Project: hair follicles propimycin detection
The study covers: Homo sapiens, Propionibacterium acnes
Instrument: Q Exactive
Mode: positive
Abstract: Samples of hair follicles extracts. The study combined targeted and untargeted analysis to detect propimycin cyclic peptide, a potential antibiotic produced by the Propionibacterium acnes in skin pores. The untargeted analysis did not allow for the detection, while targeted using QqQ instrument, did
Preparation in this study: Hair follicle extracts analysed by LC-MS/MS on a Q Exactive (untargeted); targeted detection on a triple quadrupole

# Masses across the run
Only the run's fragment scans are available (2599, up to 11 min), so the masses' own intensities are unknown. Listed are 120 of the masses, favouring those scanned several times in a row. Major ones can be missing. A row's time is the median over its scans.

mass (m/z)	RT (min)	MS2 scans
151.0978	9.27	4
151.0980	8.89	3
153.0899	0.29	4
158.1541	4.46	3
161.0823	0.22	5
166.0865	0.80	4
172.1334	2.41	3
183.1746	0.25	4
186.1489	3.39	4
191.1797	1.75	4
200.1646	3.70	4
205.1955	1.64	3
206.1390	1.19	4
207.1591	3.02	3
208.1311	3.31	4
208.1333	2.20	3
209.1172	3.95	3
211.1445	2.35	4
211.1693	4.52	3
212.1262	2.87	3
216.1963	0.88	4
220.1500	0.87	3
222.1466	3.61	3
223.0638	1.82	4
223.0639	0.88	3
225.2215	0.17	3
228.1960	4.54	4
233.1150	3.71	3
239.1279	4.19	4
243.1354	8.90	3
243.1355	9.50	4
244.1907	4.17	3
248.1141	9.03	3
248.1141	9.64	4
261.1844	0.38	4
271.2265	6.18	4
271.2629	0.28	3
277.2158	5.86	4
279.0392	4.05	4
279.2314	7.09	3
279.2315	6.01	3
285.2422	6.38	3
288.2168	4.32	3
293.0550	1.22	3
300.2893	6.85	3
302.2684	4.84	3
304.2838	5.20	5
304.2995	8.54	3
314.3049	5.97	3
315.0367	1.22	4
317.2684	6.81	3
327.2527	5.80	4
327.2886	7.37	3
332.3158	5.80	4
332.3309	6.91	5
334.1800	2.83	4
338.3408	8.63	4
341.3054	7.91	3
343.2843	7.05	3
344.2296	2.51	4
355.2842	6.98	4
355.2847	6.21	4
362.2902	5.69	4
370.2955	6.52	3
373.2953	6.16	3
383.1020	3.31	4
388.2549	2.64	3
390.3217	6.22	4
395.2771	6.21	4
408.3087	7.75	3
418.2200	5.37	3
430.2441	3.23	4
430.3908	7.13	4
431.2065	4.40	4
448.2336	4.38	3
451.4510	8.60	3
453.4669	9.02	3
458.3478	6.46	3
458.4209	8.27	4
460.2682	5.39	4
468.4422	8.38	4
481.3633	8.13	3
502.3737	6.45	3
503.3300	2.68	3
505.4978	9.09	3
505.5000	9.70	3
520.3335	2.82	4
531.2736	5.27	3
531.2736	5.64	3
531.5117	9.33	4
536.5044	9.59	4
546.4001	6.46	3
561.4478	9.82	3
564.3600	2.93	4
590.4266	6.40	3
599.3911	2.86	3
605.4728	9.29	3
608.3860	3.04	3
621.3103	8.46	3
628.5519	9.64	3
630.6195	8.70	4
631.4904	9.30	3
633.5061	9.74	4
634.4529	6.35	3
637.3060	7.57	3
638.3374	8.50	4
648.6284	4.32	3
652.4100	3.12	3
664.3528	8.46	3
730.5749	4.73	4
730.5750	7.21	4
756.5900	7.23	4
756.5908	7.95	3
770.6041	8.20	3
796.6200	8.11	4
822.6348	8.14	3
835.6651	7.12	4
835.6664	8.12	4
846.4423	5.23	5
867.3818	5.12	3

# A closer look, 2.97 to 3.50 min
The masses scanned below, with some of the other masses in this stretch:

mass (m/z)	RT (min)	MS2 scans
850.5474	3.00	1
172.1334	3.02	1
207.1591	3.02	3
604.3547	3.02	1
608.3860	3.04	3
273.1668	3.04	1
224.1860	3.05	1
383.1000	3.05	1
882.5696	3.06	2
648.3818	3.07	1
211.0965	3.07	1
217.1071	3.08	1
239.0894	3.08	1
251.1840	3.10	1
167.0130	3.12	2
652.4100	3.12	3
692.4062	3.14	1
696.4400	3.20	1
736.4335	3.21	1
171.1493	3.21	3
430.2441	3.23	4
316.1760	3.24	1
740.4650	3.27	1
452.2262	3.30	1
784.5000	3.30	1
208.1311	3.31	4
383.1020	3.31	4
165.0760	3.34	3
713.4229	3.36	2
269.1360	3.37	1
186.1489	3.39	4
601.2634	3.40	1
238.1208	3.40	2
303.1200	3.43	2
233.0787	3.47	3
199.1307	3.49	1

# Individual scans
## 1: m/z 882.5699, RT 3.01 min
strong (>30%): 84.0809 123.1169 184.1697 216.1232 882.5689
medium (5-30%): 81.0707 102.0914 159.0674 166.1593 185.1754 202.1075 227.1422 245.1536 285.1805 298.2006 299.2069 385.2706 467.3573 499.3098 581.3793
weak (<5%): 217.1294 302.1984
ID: Small ions: 166.1593 C11H20N+, 84.0809 C5H10N+, 81.0707 C6H9+.

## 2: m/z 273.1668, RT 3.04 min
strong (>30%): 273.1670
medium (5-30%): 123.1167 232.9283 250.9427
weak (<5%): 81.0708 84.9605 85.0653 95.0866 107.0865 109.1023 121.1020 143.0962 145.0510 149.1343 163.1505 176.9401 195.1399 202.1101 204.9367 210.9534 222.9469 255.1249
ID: Small ions: 107.0865 C8H11+, 95.0866 C7H11+, 81.0708 C6H9+.

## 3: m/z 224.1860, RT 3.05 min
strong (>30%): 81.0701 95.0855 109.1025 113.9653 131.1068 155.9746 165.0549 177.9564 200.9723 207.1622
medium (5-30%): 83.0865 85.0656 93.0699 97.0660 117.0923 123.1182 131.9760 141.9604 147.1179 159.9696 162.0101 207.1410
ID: Likely formula C10H22O4 ([M+NH4]+, ion C10H26NO4+).

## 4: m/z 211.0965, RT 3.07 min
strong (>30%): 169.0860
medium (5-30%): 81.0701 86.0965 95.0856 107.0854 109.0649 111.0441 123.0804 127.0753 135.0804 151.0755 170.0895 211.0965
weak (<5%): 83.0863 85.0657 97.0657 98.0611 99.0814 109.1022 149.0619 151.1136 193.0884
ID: Precursor loses C2H2O to 169.0860, C2H4O2 to 151.0755. Likely formula C11H14O4 ([M+H]+, ion C11H15O4+).

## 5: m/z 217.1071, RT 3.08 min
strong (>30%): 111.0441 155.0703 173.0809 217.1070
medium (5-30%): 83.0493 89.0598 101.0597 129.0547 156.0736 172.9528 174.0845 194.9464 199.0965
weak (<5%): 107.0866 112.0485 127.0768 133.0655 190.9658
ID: Precursor loses H2O to 199.0965. [M+H]+ of C10H16O5; best candidate, uncertain: Lactone G (AA-DEG), O=C1CCCCC(=O)OCCOCCO1.
Chance of each structure for C10H16O5 [M+H]+: Lactone G (AA-DEG), O=C1CCCCC(=O)OCCOCCO1, p=0.63 | none of these, p=0.37

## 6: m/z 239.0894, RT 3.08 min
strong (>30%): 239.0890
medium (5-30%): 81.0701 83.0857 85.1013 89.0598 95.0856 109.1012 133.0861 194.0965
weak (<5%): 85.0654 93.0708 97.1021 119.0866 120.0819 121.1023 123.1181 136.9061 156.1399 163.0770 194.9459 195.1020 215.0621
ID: Comes out with scan 5, and together they fit one molecule, C10H16O5, as [M+H]+ there and [M+Na]+ here. Without that clue: Small ions: 109.1012 C8H13+, 95.0856 C7H11+, 89.0598 C4H9O2+, 85.1013 C6H13+, 81.0701 C6H9+.

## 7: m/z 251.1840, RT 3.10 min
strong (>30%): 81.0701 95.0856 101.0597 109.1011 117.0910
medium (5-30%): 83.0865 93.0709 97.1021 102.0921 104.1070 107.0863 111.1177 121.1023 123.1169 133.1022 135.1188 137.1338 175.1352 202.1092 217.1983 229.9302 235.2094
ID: Small ions: 109.1011 C8H13+, 104.1070 C5H14NO+, 97.1021 C7H13+, 95.0856 C7H11+, 81.0701 C6H9+.

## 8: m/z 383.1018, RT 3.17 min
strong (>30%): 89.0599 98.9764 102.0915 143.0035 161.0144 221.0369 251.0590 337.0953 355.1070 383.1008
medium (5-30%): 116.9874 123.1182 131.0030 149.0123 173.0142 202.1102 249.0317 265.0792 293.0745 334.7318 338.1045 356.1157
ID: Precursor loses CO to 355.1070, CH2O2 to 337.0953, C5H8O4 to 251.0590. Small ions: 89.0599 C4H9O2+. Ranked ion formulas (unconfirmed): C15H19N4O6S+ 0.36.

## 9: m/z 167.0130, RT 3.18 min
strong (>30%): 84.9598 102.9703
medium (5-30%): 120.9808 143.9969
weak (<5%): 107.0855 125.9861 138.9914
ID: Likely inorganic or metal-containing ion.

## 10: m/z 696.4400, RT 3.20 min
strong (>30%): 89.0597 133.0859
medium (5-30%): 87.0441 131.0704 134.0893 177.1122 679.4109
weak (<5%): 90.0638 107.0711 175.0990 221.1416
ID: [M+NH4]+ of C30H62O16, probably HO-PEG15-OH, OCCOCCOCCOCCOCCOCCOCCOCCOCCOCCOCCOCCOCCOCCOCCO. Class: Organooxygen compounds.
Chance of each structure for C30H62O16 [M+NH4]+: HO-PEG15-OH, OCCOCCOCCOCCOCCOCCOCCOCCOCCOCCOCCOCCOCCOCCOCCO, p=0.89 | none of these, p=0.11

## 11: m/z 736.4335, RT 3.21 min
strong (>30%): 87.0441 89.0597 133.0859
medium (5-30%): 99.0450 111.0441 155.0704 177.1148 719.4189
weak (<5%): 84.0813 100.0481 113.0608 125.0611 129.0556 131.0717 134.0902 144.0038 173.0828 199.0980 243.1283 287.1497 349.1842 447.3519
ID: Likely formula C32H62O17 ([M+NH4]+, ion C32H66NO17+).
Chance of each structure for C32H62O17 [M+NH4]+: OCCOCCOCCOCCOCCOCCOCCOC1COC2C(OCCOCCOCCOCCOCCOCCO)COC12 (in silico), p=0.12 | none of these, p=0.88

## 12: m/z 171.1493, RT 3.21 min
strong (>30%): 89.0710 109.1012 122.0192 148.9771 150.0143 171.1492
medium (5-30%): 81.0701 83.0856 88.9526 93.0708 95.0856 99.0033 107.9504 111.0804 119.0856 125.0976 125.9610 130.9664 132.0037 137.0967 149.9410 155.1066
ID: Ion formula probably C9H19N2O+.

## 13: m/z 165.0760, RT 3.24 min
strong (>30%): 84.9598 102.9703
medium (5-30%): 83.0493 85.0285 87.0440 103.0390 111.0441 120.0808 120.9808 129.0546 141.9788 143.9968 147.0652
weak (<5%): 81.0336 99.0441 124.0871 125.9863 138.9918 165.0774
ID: Precursor loses 2 H2O to 129.0546, 3 H2O to 111.0441. Likely formula C6H12O5 ([M+H]+, ion C6H13O5+). Some main peaks are unassigned, so the spectrum may be mixed.

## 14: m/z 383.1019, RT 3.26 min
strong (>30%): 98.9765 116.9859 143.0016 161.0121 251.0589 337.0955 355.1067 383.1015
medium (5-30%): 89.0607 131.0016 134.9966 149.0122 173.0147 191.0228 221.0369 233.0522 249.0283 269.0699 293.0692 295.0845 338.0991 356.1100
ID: Precursor loses CO to 355.1067, CH2O2 to 337.0955, C5H8O4 to 251.0589. Small ions: 89.0607 C4H9O2+. Ranked ion formulas (unconfirmed): C15H19N4O6S+ 0.44.

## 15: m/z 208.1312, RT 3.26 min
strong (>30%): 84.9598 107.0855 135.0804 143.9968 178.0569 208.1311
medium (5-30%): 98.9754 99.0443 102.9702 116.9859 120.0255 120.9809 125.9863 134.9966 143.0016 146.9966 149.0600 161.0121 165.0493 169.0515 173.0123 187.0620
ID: The ion is C10H19NNaO2+. This ion alone may not settle the call. Some main peaks are unassigned, so the spectrum may be mixed.

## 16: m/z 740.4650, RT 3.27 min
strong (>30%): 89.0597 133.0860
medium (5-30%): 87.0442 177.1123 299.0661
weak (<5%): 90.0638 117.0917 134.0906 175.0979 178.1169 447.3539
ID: [M+NH4]+ of C32H66O17, probably HO-PEG16-OH, OCCOCCOCCOCCOCCOCCOCCOCCOCCOCCOCCOCCOCCOCCOCCOCCO. Class: Organooxygen compounds.
Chance of each structure for C32H66O17 [M+NH4]+: HO-PEG16-OH, OCCOCCOCCOCCOCCOCCOCCOCCOCCOCCOCCOCCOCCOCCOCCOCCO, p=0.83 | none of these, p=0.17

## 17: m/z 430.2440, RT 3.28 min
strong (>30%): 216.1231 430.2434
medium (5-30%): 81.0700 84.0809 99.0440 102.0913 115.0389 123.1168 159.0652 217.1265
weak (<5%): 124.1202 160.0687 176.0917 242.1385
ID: [M+H]+ of C21H35NO8, probably COC(=O)CCC(=O)OCCN1C(C)(C)CC(OC(=O)CCC(=O)OC)CC1(C)C. Class: Carboxylic acids and derivatives.
Chance of each structure for C21H35NO8 [M+H]+: COC(=O)CCC(=O)OCCN1C(C)(C)CC(OC(=O)CCC(=O)OC)CC1(C)C, p=0.78 | none of these, p=0.22

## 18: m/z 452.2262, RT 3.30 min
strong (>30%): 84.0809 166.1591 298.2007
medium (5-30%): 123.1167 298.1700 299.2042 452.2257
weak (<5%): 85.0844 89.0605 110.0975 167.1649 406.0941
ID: Comes out with scan 17, and together they fit one molecule, C21H35NO8, as [M+H]+ there and [M+Na]+ here. [M+Na]+ of C21H35NO8; best candidate, uncertain: COC(=O)CCC(=O)OCCN1C(C)(C)CC(OC(=O)CCC(=O)OC)CC1(C)C.
Chance of each structure for C21H35NO8 [M+Na]+: COC(=O)CCC(=O)OCCN1C(C)(C)CC(OC(=O)CCC(=O)OC)CC1(C)C, p=0.52 | none of these, p=0.48

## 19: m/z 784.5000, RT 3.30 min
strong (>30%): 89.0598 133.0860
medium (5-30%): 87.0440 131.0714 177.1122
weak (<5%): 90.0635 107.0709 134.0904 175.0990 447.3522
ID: Small ions: 89.0598 C4H9O2+, 87.0440 C4H7O2+.

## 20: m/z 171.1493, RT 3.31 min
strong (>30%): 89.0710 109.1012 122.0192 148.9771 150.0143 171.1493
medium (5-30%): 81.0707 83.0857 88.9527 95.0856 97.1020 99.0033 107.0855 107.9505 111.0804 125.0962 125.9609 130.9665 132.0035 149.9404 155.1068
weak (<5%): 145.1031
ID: Ion formula probably C9H19N2O+.

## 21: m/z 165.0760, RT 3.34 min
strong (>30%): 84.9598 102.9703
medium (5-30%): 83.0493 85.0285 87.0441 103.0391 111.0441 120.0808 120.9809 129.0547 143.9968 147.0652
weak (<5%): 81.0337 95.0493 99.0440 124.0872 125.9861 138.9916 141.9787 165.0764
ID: Precursor loses 2 H2O to 129.0547, 3 H2O to 111.0441. Likely formula C6H12O5 ([M+H]+, ion C6H13O5+). Some main peaks are unassigned, so the spectrum may be mixed.

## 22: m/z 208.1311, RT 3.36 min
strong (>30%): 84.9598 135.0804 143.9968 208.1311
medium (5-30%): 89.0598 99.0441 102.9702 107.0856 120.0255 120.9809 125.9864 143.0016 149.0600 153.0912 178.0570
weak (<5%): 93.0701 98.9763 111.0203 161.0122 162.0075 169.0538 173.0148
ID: The ion is C10H19NNaO2+. This ion alone may not settle the call.

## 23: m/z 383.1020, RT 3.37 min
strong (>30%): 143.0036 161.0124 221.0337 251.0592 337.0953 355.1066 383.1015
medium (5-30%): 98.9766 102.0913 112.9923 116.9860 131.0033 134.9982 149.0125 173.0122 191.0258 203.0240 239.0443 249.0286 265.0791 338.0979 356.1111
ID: Precursor loses CO to 355.1066, CH2O2 to 337.0953, C5H8O4 to 251.0592. Ranked ion formulas (unconfirmed): C15H19N4O6S+ 0.45.

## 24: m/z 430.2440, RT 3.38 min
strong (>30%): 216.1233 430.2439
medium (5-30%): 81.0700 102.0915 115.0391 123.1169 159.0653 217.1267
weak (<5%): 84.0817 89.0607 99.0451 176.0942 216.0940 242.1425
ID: [M+H]+ of C21H35NO8, probably COC(=O)CCC(=O)OCCN1C(C)(C)CC(OC(=O)CCC(=O)OC)CC1(C)C. Class: Carboxylic acids and derivatives.
Chance of each structure for C21H35NO8 [M+H]+: COC(=O)CCC(=O)OCCN1C(C)(C)CC(OC(=O)CCC(=O)OC)CC1(C)C, p=0.78 | none of these, p=0.22

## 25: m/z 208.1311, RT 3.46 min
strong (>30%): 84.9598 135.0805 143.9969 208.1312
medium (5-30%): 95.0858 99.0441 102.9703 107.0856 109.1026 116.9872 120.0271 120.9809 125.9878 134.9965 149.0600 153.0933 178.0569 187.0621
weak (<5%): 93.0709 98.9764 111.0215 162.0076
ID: The ion is C10H19NNaO2+. This ion alone may not settle the call. Some main peaks are unassigned, so the spectrum may be mixed.

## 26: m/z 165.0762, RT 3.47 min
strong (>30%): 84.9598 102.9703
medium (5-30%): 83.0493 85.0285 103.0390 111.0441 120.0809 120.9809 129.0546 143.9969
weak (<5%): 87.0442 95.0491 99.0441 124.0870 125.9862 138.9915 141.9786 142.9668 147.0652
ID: Precursor loses 3 H2O to 111.0441. Likely formula C6H12O5 ([M+H]+, ion C6H13O5+). Some main peaks are unassigned, so the spectrum may be mixed.

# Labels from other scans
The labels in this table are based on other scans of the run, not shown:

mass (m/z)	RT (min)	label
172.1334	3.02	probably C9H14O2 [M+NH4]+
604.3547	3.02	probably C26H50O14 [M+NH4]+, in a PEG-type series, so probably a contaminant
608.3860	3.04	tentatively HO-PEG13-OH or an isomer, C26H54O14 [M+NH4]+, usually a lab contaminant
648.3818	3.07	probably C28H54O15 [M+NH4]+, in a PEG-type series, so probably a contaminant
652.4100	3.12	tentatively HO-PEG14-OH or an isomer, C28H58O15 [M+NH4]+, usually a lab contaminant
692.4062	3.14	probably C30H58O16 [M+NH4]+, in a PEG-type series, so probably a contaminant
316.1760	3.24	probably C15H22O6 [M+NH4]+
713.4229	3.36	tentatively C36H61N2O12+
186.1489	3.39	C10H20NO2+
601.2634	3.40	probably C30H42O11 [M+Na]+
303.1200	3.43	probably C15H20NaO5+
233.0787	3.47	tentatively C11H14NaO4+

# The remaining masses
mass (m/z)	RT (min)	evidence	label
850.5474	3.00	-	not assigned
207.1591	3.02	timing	probably [M+H]+ of the molecule that gives 224.1860 (C10H22O4)
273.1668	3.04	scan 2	not assigned
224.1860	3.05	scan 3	probably C10H22O4 [M+NH4]+
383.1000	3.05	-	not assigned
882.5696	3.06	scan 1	not assigned
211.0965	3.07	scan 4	probably C11H14O4 [M+H]+
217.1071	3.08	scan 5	tentatively Lactone G (AA-DEG), C10H16O5 [M+H]+, usually a lab contaminant
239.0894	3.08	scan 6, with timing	probably [M+Na]+ of the molecule that gives 217.1071 (tentatively Lactone G (AA-DEG)), usually a lab contaminant
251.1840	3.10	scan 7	not assigned
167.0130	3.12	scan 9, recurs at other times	probably an inorganic or metal-containing ion (perhaps background, or a peak's tail)
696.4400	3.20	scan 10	likely HO-PEG15-OH, C30H62O16 [M+NH4]+, usually a lab contaminant
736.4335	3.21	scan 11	probably C32H62O17 [M+NH4]+, in a PEG-type series, so probably a contaminant
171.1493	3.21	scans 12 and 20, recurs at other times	tentatively C9H19N2O+ (perhaps background, or a peak's tail)
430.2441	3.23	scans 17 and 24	likely COC(=O)CCC(=O)OCCN1C(C)(C)CC(OC(=O)CCC(=O)OC)CC1(C)C, C21H35NO8 [M+H]+, usually a lab contaminant
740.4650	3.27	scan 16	likely HO-PEG16-OH, C32H66O17 [M+NH4]+, usually a lab contaminant
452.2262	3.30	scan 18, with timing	probably [M+Na]+ of the molecule that gives 430.2441 (C21H35NO8), usually a lab contaminant
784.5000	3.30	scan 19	not assigned
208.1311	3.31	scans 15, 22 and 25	probably C10H19NNaO2+ (the spectrum may be mixed)
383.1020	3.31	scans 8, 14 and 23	not assigned
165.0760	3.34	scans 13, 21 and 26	probably C6H12O5 [M+H]+ (the spectrum may be mixed)
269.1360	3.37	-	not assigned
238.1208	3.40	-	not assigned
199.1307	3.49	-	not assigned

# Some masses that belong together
- At 3.05 min, 2 masses probably come from one molecule, C10H22O4: 224.1860 [M+NH4]+ and 207.1591 [M+H]+.
- At 3.08 min, 2 masses probably come from one molecule, tentatively Lactone G (AA-DEG) (C10H16O5), usually a lab contaminant: 217.1071 [M+H]+ and 239.0894 [M+Na]+.
- At 3.23 min, 2 masses probably come from one molecule, likely COC(=O)CCC(=O)OCCN1C(C)(C)CC(OC(=O)CCC(=O)OC)CC1(C)C (C21H35NO8), usually a lab contaminant: 430.2441 [M+H]+ and 452.2262 [M+Na]+.